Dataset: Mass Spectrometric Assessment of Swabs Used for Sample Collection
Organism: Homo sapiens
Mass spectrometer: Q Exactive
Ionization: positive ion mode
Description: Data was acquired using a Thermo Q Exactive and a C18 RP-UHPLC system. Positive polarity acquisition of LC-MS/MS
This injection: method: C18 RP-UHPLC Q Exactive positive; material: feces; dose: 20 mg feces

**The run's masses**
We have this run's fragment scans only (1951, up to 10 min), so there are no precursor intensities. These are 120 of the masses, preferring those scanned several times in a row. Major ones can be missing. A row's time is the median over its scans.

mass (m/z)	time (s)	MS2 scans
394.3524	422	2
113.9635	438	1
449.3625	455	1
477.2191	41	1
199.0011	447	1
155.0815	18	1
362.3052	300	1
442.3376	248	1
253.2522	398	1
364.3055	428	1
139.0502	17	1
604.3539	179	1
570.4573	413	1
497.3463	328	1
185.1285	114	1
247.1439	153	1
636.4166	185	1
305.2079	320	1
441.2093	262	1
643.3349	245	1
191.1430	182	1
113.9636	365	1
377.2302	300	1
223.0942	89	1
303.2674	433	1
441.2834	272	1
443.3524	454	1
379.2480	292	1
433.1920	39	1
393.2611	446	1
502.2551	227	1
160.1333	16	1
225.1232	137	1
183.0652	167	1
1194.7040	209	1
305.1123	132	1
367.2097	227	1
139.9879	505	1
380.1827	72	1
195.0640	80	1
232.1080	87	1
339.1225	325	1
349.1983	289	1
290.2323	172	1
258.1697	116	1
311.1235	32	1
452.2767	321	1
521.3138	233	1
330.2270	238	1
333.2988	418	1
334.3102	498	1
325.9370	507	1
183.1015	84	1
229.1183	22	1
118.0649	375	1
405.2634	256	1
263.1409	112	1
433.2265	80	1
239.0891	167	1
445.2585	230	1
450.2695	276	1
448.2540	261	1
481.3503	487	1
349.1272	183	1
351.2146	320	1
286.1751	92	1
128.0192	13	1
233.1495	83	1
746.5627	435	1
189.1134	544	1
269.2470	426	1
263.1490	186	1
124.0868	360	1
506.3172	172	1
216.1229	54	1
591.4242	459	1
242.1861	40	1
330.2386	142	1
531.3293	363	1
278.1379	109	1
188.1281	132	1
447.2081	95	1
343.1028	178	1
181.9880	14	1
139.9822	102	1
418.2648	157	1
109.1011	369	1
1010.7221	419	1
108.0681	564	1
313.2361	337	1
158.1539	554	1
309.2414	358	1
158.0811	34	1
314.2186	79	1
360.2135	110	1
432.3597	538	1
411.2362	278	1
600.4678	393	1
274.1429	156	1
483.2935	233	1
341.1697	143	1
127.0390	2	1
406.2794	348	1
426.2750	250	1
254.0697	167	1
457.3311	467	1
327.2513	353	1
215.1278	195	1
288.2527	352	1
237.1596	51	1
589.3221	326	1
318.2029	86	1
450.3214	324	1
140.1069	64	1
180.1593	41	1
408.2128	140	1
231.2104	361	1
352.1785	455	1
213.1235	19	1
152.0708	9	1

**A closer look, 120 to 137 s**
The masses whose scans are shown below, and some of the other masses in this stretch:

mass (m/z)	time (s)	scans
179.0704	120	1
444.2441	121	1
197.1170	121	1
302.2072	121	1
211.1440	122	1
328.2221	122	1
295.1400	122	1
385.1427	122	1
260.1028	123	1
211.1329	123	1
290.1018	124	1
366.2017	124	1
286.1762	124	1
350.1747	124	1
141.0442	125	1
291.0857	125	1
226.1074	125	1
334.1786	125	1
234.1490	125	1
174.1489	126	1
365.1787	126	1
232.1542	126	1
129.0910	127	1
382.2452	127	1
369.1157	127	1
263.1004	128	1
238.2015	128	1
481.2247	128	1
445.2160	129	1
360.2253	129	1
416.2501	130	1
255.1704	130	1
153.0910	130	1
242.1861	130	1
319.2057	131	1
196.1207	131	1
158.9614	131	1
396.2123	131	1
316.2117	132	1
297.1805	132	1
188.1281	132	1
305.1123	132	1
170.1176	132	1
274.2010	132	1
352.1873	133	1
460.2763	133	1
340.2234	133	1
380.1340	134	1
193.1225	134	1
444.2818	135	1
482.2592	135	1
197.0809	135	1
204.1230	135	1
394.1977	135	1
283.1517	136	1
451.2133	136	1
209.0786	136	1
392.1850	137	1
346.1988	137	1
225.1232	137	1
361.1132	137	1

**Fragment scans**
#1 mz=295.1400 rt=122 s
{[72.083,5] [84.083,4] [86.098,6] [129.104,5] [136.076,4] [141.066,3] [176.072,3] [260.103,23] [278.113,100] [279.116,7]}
Ion C13H19N4O4+, likely [M+NH4]+ of C13H15N3O4; structure open.
Peak assignments: 136.076 C8H10NO+ | 260.103 C13H14N3O3+ | 278.113 C13H16N3O4+

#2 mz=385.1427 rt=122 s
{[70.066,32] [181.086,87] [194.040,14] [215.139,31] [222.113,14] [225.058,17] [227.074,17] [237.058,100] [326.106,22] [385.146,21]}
By mass alone: 70.066 C4H8N+. Often a marker: 70.066 (proline immonium); isomers are possible. Formula candidates: C17H25N2O6S+ 0.26. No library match.

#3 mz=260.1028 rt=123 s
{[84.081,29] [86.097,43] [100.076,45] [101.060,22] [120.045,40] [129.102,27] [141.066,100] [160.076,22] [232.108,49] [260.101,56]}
Neutral losses: CO to 232.108. Formula candidates: C13H14N3O3+ 0.74. If right, neutral C13H13N3O3, [M+H]+. If C13H14N3O3+: assigned ions: 232.108 C12H14N3O2+, 160.076 C10H10NO+, 141.066 C6H9N2O2+, 120.045 C7H6NO+, 101.060 C5H9O2+, 100.076 C5H10NO+, 84.081 C5H10N+. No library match.

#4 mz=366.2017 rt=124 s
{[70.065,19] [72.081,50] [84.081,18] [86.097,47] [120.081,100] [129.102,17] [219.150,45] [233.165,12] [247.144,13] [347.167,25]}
[M+H]+ of C18H27N3O5; a weak lead is Ser-Leu-Phe, CC(C)CC(NC(=O)C(N)CO)C(=O)NC(Cc1ccccc1)C(=O)O or something close to it. Class: Polypeptides.
Peak assignments: 70.065 C4H8N+ | 72.081 C4H10N+ | 84.081 C5H10N+ | 86.097 C5H12N+ | 120.081 C8H10N+ | 129.102 C6H13N2O+ | 219.150 C13H19N2O+ | 233.165 C14H21N2O+ | 247.144 C14H19N2O2+

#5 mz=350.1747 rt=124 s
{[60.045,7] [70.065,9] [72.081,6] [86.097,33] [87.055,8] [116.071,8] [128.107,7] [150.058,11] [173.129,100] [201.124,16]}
Ion C14H28N3O5S+, likely [M+H]+ of C14H27N3O5S; structure open. Class: Carboxylic acids and derivatives.
Peak assignments: 60.045 C2H6NO+ | 70.065 C4H8N+ | 72.081 C4H10N+ | 86.097 C5H12N+ | 87.055 C3H7N2O+ | 116.071 C5H10NO2+ | 128.107 C7H14NO+ | 150.058 C5H12NO2S+ | 173.129 C8H17N2O2+ | 201.124 C9H17N2O3+

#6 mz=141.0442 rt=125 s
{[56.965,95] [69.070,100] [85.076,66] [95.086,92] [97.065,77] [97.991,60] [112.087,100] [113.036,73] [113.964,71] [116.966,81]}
No formula scored well. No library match.

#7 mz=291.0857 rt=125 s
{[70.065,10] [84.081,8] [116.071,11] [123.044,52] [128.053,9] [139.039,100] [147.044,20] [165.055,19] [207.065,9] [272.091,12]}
Best ion formula, uncertain: C15H15O6+. This spectrum alone may not be enough to confirm it.
Peak assignments: 123.044 C7H7O2+ | 139.039 C7H7O3+ | 147.044 C9H7O2+ | 165.055 C9H9O3+ | 207.065 C11H11O4+

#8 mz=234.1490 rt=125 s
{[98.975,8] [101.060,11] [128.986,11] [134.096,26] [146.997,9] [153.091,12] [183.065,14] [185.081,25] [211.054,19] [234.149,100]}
Best ion formula, uncertain: C14H20NO2+.

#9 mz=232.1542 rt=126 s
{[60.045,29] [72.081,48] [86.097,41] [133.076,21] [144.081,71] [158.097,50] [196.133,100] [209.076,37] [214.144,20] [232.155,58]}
The ion is C11H22NO4+.
Peak assignments: 60.045 C2H6NO+ | 72.081 C4H10N+ | 86.097 C5H12N+ | 144.081 C10H10N+ | 196.133 C11H18NO2+ | 214.144 C11H20NO3+ | 232.155 C11H22NO4+ precursor

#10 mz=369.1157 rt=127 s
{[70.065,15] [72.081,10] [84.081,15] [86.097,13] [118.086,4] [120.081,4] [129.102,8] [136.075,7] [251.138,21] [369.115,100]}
By mass alone: 120.081 C8H10N+, 118.086 C5H12NO2+, 86.097 C5H12N+, 84.081 C5H10N+, 72.081 C4H10N+, 70.065 C4H8N+. Often a marker: 120.081 (phenylalanine immonium), 86.097 (leucine or isoleucine immonium), 84.081 (lysine or pipecolate immonium); isomers are possible. No formula scored well. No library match.

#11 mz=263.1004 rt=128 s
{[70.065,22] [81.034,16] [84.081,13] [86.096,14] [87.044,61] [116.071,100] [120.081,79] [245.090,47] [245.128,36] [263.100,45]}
Neutral losses: H2O to 245.090. By mass alone: 120.081 C8H10N+, 116.071 C5H10NO2+, 87.044 C4H7O2+, 86.096 C5H12N+, 84.081 C5H10N+, 81.034 C5H5O+, 70.065 C4H8N+. Often a marker: 120.081 (phenylalanine immonium), 70.065 (proline immonium); isomers are possible. Formula candidates: C11H16N2NaO4+ 0.17. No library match.

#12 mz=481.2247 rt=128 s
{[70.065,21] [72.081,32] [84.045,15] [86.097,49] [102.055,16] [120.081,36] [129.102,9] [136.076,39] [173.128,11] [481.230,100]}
By mass alone: 136.076 C8H10NO+, 120.081 C8H10N+, 102.055 C4H8NO2+, 86.097 C5H12N+, 84.045 C4H6NO+, 72.081 C4H10N+, 70.065 C4H8N+. Often a marker: 136.076 (tyrosine immonium), 120.081 (phenylalanine immonium), 86.097 (leucine or isoleucine immonium); isomers are possible. No formula scored well. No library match.

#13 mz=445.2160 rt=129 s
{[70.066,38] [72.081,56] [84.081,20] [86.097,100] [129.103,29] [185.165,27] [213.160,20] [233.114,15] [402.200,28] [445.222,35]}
By mass alone: 129.103 C6H13N2O+, 86.097 C5H12N+, 84.081 C5H10N+, 72.081 C4H10N+, 70.066 C4H8N+. Often a marker: 86.097 (leucine or isoleucine immonium), 84.081 (lysine or pipecolate immonium), 70.066 (proline immonium); isomers are possible. No formula scored well. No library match.

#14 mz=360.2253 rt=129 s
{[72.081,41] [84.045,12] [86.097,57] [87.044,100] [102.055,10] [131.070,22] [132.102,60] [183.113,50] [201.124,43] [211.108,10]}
By mass alone: 131.070 C6H11O3+, 102.055 C4H8NO2+, 87.044 C4H7O2+, 86.097 C5H12N+, 84.045 C4H6NO+, 72.081 C4H10N+. Often a marker: 86.097 (leucine or isoleucine immonium); isomers are possible. No formula scored well. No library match.

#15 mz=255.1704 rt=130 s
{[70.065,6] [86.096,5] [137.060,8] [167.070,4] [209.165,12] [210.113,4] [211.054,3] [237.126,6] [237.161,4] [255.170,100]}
Best ion formula, uncertain: C13H23N2O3+.
Peak assignments: 70.065 C4H8N+ | 86.096 C5H12N+ | 137.060 C8H9O2+ | 167.070 C9H11O3+ | 209.165 C12H21N2O+ | 210.113 C11H16NO3+ | 255.170 C13H23N2O3+ precursor

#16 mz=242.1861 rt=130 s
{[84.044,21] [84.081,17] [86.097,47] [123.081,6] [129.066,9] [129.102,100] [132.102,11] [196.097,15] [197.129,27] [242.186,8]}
The ion is C12H24N3O2+. Class: Carboxylic acids and derivatives.
Peak assignments: 84.044 C4H6NO+ | 84.081 C5H10N+ | 86.097 C5H12N+ | 123.081 C8H11O+ | 129.066 C5H9N2O2+ | 129.102 C6H13N2O+ | 132.102 C6H14NO2+ | 197.129 C10H17N2O2+ | 242.186 C12H24N3O2+ precursor
Possible structures (probability): isoleucyl-lysine, CCC(C)C(N)C(=O)NC(CCCCN)C(=O)O as [M+H-H2O]+ (0.09) | 3-(4-aminobutyl)-6-(2-methylpropyl)piperazine-2,5-dione, CC(C)CC1NC(=O)C(CCCCN)NC1=O as [M+H]+ (0.08) | other (0.83)

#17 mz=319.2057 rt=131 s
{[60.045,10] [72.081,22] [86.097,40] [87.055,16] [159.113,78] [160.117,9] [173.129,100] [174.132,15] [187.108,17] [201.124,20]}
By mass alone: 159.113 C7H15N2O2+, 87.055 C3H7N2O+, 86.097 C5H12N+, 72.081 C4H10N+, 60.045 C2H6NO+. Often a marker: 86.097 (leucine or isoleucine immonium); isomers are possible. No formula scored well. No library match.

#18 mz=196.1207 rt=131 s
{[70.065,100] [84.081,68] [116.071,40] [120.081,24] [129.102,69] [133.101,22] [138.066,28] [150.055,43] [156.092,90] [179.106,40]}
By mass alone: 138.066 C6H8N3O+, 133.101 C10H13+, 120.081 C8H10N+. Often a marker: 120.081 (phenylalanine immonium); isomers are possible. No formula scored well. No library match.

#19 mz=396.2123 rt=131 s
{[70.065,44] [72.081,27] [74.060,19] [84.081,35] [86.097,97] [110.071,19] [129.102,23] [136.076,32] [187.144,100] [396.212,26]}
Ion C19H30N3O6+, likely [M+H]+ of C19H29N3O6; structure open. Class: Polypeptides.
Peak assignments: 70.065 C4H8N+ | 72.081 C4H10N+ | 74.060 C3H8NO+ | 84.081 C5H10N+ | 86.097 C5H12N+ | 110.071 C5H8N3+ | 129.102 C6H13N2O+ | 136.076 C8H10NO+ | 187.144 C9H19N2O2+ | 396.212 C19H30N3O6+ precursor
Possible structures for C19H29N3O6 [M+H]+ (probability): Leu-Thr-Tyr, CC(C)CC(N)C(=O)NC(C(=O)NC(Cc1ccc(O)cc1)C(=O)O)C(C)O (0.08) | Thr-Leu-Tyr, CC(C)CC(NC(=O)C(N)C(C)O)C(=O)NC(Cc1ccc(O)cc1)C(=O)O (0.03) | other (0.89)

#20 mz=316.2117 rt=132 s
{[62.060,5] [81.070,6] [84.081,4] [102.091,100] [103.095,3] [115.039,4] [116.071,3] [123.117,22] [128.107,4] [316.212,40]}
Ion C16H30NO5+, likely [M+H]+ of C16H29NO5; structure open. Class: Fatty Acyls.
Peak assignments: 62.060 C2H8NO+ | 81.070 C6H9+ | 84.081 C5H10N+ | 102.091 C5H12NO+ | 115.039 C5H7O3+ | 123.117 C9H15+ | 128.107 C7H14NO+ | 316.212 C16H30NO5+ precursor
Possible structures for C16H29NO5 [M+H]+ (probability): COC(=O)CCC(=O)OCCN1C(C)(C)CC(O)CC1(C)C (0.11) | CC1(C)CC(OC(=O)CCCC(=O)O)CC(C)(C)N1CCO (in silico) (0.03) | COC(=O)CCC(=O)OC1CC(C)(C)N(CCO)C(C)(C)C1 (in silico) (0.03) | other (0.83)

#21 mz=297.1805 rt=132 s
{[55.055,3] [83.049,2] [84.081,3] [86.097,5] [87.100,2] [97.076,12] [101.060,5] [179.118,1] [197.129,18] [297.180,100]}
Best ion formula, uncertain: C15H25N2O4+.
Peak assignments: 55.055 C4H7+ | 83.049 C5H7O+ | 84.081 C5H10N+ | 86.097 C5H12N+ | 97.076 C5H9N2+ | 101.060 C5H9O2+ | 179.118 C10H15N2O+ | 197.129 C10H17N2O2+ | 297.180 C15H25N2O4+ precursor

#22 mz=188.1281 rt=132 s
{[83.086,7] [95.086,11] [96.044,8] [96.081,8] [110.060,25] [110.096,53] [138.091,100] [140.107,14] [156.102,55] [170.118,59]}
Ion C9H18NO3+, likely [M+H]+ of C9H17NO3; structure open.
Peak assignments: 83.086 C6H11+ | 95.086 C7H11+ | 96.044 C5H6NO+ | 96.081 C6H10N+ | 110.060 C6H8NO+ | 110.096 C7H12N+ | 138.091 C8H12NO+ | 140.107 C8H14NO+ | 156.102 C8H14NO2+ | 170.118 C9H16NO2+

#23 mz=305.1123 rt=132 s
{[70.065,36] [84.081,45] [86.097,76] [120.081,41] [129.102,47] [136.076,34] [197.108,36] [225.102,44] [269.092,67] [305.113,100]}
Best ion formula, uncertain: C15H17N2O5+.
Peak assignments: 70.065 C4H8N+ | 84.081 C5H10N+ | 86.097 C5H12N+ | 120.081 C8H10N+ | 136.076 C8H10NO+ | 197.108 C13H13N2+ | 225.102 C14H13N2O+ | 269.092 C15H13N2O3+ | 305.113 C15H17N2O5+ precursor

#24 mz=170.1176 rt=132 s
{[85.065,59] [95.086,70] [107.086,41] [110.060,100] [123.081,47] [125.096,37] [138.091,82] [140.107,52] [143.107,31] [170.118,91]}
Elutes with scan 22, and together they fit one molecule, C9H17NO3, as [M+H]+ there and [M+H-H2O]+ here. That would make the ion C9H16NO2+.
Peak assignments: 85.065 C5H9O+ | 95.086 C7H11+ | 107.086 C8H11+ | 110.060 C6H8NO+ | 123.081 C8H11O+ | 125.096 C8H13O+ | 138.091 C8H12NO+ | 140.107 C8H14NO+ | 143.107 C8H15O2+ | 170.118 C9H16NO2+ precursor

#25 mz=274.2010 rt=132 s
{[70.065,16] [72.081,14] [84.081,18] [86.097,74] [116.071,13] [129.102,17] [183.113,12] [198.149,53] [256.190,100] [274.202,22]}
Ion C14H28NO4+, likely [M+H]+ of C14H27NO4; structure open.
Peak assignments: 70.065 C4H8N+ | 72.081 C4H10N+ | 84.081 C5H10N+ | 86.097 C5H12N+ | 116.071 C5H10NO2+ | 198.149 C11H20NO2+ | 256.190 C14H26NO3+ | 274.202 C14H28NO4+ precursor

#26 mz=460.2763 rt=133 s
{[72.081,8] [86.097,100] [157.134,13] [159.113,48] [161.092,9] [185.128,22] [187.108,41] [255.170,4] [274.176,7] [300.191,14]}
Ion C20H38N5O7+, likely [M+H]+ of C20H37N5O7; structure open. Class: Carboxylic acids and derivatives.
Peak assignments: 72.081 C4H10N+ | 86.097 C5H12N+ | 157.134 C8H17N2O+ | 159.113 C7H15N2O2+ | 161.092 C6H13N2O3+ | 185.128 C9H17N2O2+ | 187.108 C8H15N2O3+ | 274.176 C12H24N3O4+ | 300.191 C14H26N3O4+
Possible structures for C20H37N5O7 [M+H]+ (probability): CCC(C)C(NC(=O)C(NC(=O)C(N)CO)C(C)C)C(=O)NC(C)C(=O)NC(C)C(=O)O (in silico) (0.11) | other (0.89)

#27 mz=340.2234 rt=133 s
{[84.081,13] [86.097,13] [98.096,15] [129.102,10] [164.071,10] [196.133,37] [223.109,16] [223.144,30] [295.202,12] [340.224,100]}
Best ion formula, uncertain: C17H30N3O4+.
Peak assignments: 84.081 C5H10N+ | 86.097 C5H12N+ | 98.096 C6H12N+ | 129.102 C6H13N2O+ | 164.071 C9H10NO2+ | 196.133 C11H18NO2+ | 223.109 C11H15N2O3+ | 223.144 C12H19N2O2+ | 295.202 C16H27N2O3+ | 340.224 C17H30N3O4+ precursor

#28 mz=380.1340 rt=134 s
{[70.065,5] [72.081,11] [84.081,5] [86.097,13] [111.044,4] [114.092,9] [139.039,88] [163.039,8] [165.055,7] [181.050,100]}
Ion C18H22NO8+, likely [M+NH4]+ of C18H18O8; structure open.
Peak assignments: 111.044 C6H7O2+ | 139.039 C7H7O3+ | 163.039 C9H7O3+ | 165.055 C9H9O3+ | 181.050 C9H9O4+

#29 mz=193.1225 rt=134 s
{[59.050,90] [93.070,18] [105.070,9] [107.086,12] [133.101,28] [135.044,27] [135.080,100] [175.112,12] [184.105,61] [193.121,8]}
The ion is C12H17O2+.
Peak assignments: 59.050 C3H7O+ | 93.070 C7H9+ | 105.070 C8H9+ | 107.086 C8H11+ | 133.101 C10H13+ | 135.044 C8H7O2+ | 135.080 C9H11O+ | 175.112 C12H15O+ | 193.121 C12H17O2+ precursor

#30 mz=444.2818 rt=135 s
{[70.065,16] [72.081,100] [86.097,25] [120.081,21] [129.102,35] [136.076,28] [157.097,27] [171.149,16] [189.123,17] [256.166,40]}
Ion C20H38N5O6+, likely [M+H]+ of C20H37N5O6; structure open. Class: Carboxylic acids and derivatives.
Peak assignments: 70.065 C4H8N+ | 72.081 C4H10N+ | 86.097 C5H12N+ | 120.081 C8H10N+ | 129.102 C6H13N2O+ | 136.076 C8H10NO+ | 157.097 C7H13N2O2+ | 171.149 C9H19N2O+ | 189.123 C8H17N2O3+ | 256.166 C12H22N3O3+
Possible structures for C20H37N5O6 [M+H]+ (probability): CC(NC(=O)C(NC(=O)C(NC(=O)C(NC(=O)CN)C(C)C)C(C)C)C(C)C)C(=O)O (in silico) (0.12) | CC(NC(=O)C(NC(=O)C(NC(=O)CN)C(C)C)C(C)C)C(=O)NC(C(=O)O)C(C)C (in silico) (0.03) | other (0.85)

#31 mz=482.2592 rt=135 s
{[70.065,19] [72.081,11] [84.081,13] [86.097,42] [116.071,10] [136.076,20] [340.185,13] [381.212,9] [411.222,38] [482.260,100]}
Comes out with scan 26, and together they fit one molecule, C20H37N5O7, as [M+H]+ there and [M+Na]+ here. The ion is then C20H37N5NaO7+.
Peak assignments: 70.065 C4H8N+ | 72.081 C4H10N+ | 84.081 C5H10N+ | 86.097 C5H12N+ | 116.071 C5H10NO2+ | 136.076 C8H10NO+ | 482.260 C20H37N5NaO7+ precursor

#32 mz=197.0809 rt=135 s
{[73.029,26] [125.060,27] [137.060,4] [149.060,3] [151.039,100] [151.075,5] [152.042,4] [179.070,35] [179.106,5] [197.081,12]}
[M+H]+ of C10H12O4; best candidate, uncertain: beta-Hydroxypropiovanillone, COc1cc(C(=O)CCO)ccc1O. Class: Organooxygen compounds.
Peak assignments: 73.029 C3H5O2+ | 125.060 C7H9O2+ | 137.060 C8H9O2+ | 151.039 C8H7O3+ | 151.075 C9H11O2+ | 179.070 C10H11O3+ | 197.081 C10H13O4+ precursor
Possible structures for C10H12O4 [M+H]+ (probability): beta-Hydroxypropiovanillone, COc1cc(C(=O)CCO)ccc1O (0.57) | 3-hydroxy-1-(3-hydroxy-4-methoxyphenyl)propan-1-one, COc1ccc(C(=O)CCO)cc1O (0.03) | other (0.40)

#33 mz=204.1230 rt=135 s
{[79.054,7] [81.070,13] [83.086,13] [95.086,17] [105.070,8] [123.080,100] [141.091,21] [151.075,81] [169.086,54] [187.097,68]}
The ion is C9H18NO4+.
Peak assignments: 79.054 C6H7+ | 81.070 C6H9+ | 83.086 C6H11+ | 95.086 C7H11+ | 105.070 C8H9+ | 123.080 C8H11O+ | 141.091 C8H13O2+ | 151.075 C9H11O2+ | 169.086 C9H13O3+ | 187.097 C9H15O4+

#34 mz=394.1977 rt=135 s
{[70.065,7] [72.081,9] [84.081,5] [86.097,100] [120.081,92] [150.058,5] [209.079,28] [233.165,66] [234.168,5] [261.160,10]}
[M+H]+ of C19H27N3O6; a weak lead is Ile-Phe-Asp, CCC(C)C(N)C(=O)NC(Cc1ccccc1)C(=O)NC(CC(=O)O)C(=O)O or something close to it. Class: Carboxylic acids and derivatives.
Peak assignments: 70.065 C4H8N+ | 72.081 C4H10N+ | 84.081 C5H10N+ | 86.097 C5H12N+ | 120.081 C8H10N+ | 209.079 C9H11N3O3+• | 233.165 C14H21N2O+ | 261.160 C15H21N2O2+

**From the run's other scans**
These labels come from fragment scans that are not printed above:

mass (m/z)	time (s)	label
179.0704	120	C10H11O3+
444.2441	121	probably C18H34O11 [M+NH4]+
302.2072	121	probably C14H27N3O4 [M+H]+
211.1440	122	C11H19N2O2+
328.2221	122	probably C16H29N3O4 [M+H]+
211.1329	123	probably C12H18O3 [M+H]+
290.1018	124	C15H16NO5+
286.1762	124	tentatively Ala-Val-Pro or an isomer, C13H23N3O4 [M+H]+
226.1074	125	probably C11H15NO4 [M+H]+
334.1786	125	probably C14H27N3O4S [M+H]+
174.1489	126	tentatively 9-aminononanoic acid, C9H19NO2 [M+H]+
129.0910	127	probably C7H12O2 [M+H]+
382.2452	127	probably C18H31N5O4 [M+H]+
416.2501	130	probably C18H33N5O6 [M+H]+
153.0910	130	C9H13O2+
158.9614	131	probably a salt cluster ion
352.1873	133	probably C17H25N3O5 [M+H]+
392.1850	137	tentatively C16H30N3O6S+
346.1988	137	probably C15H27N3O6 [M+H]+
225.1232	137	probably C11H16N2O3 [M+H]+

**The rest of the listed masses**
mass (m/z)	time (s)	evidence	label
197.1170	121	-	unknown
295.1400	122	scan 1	probably C13H15N3O4 [M+NH4]+
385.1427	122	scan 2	unknown
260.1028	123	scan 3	unknown
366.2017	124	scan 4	tentatively Ser-Leu-Phe or an isomer, C18H27N3O5 [M+H]+
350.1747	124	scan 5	probably C14H27N3O5S [M+H]+
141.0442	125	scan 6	unknown
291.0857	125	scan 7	tentatively C15H15O6+
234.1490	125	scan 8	tentatively C14H20NO2+
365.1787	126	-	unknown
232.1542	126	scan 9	C11H22NO4+
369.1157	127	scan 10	unknown
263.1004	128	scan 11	unknown
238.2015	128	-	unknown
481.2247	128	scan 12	unknown
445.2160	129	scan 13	unknown
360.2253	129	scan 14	unknown
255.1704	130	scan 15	tentatively C13H23N2O3+
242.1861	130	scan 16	C12H24N3O2+
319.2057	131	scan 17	unknown
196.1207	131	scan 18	unknown
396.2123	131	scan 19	probably C19H29N3O6 [M+H]+
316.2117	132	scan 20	probably C16H29NO5 [M+H]+
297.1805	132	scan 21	tentatively C15H25N2O4+
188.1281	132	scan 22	probably C9H17NO3 [M+H]+
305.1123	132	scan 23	tentatively C15H17N2O5+
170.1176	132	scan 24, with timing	probably [M+H-H2O]+ of the molecule that gives 188.1281 (C9H17NO3)
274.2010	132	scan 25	probably C14H27NO4 [M+H]+
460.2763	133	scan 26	probably C20H37N5O7 [M+H]+
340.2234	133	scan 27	tentatively C17H30N3O4+
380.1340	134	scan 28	probably C18H18O8 [M+NH4]+
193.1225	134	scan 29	C12H17O2+
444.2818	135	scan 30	probably C20H37N5O6 [M+H]+
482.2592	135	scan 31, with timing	probably [M+Na]+ of the molecule that gives 460.2763 (C20H37N5O7)
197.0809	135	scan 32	tentatively beta-Hydroxypropiovanillone, C10H12O4 [M+H]+
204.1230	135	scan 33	C9H18NO4+
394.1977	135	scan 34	tentatively Ile-Phe-Asp or an isomer, C19H27N3O6 [M+H]+
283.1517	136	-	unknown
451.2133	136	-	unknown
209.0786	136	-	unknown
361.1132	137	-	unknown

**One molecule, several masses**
- At 132 s, 2 masses probably come from one molecule, C9H17NO3: 188.1281 [M+H]+ and 170.1176 [M+H-H2O]+.
- At 133 s, 2 masses probably come from one molecule, C20H37N5O7: 460.2763 [M+H]+ and 482.2592 [M+Na]+.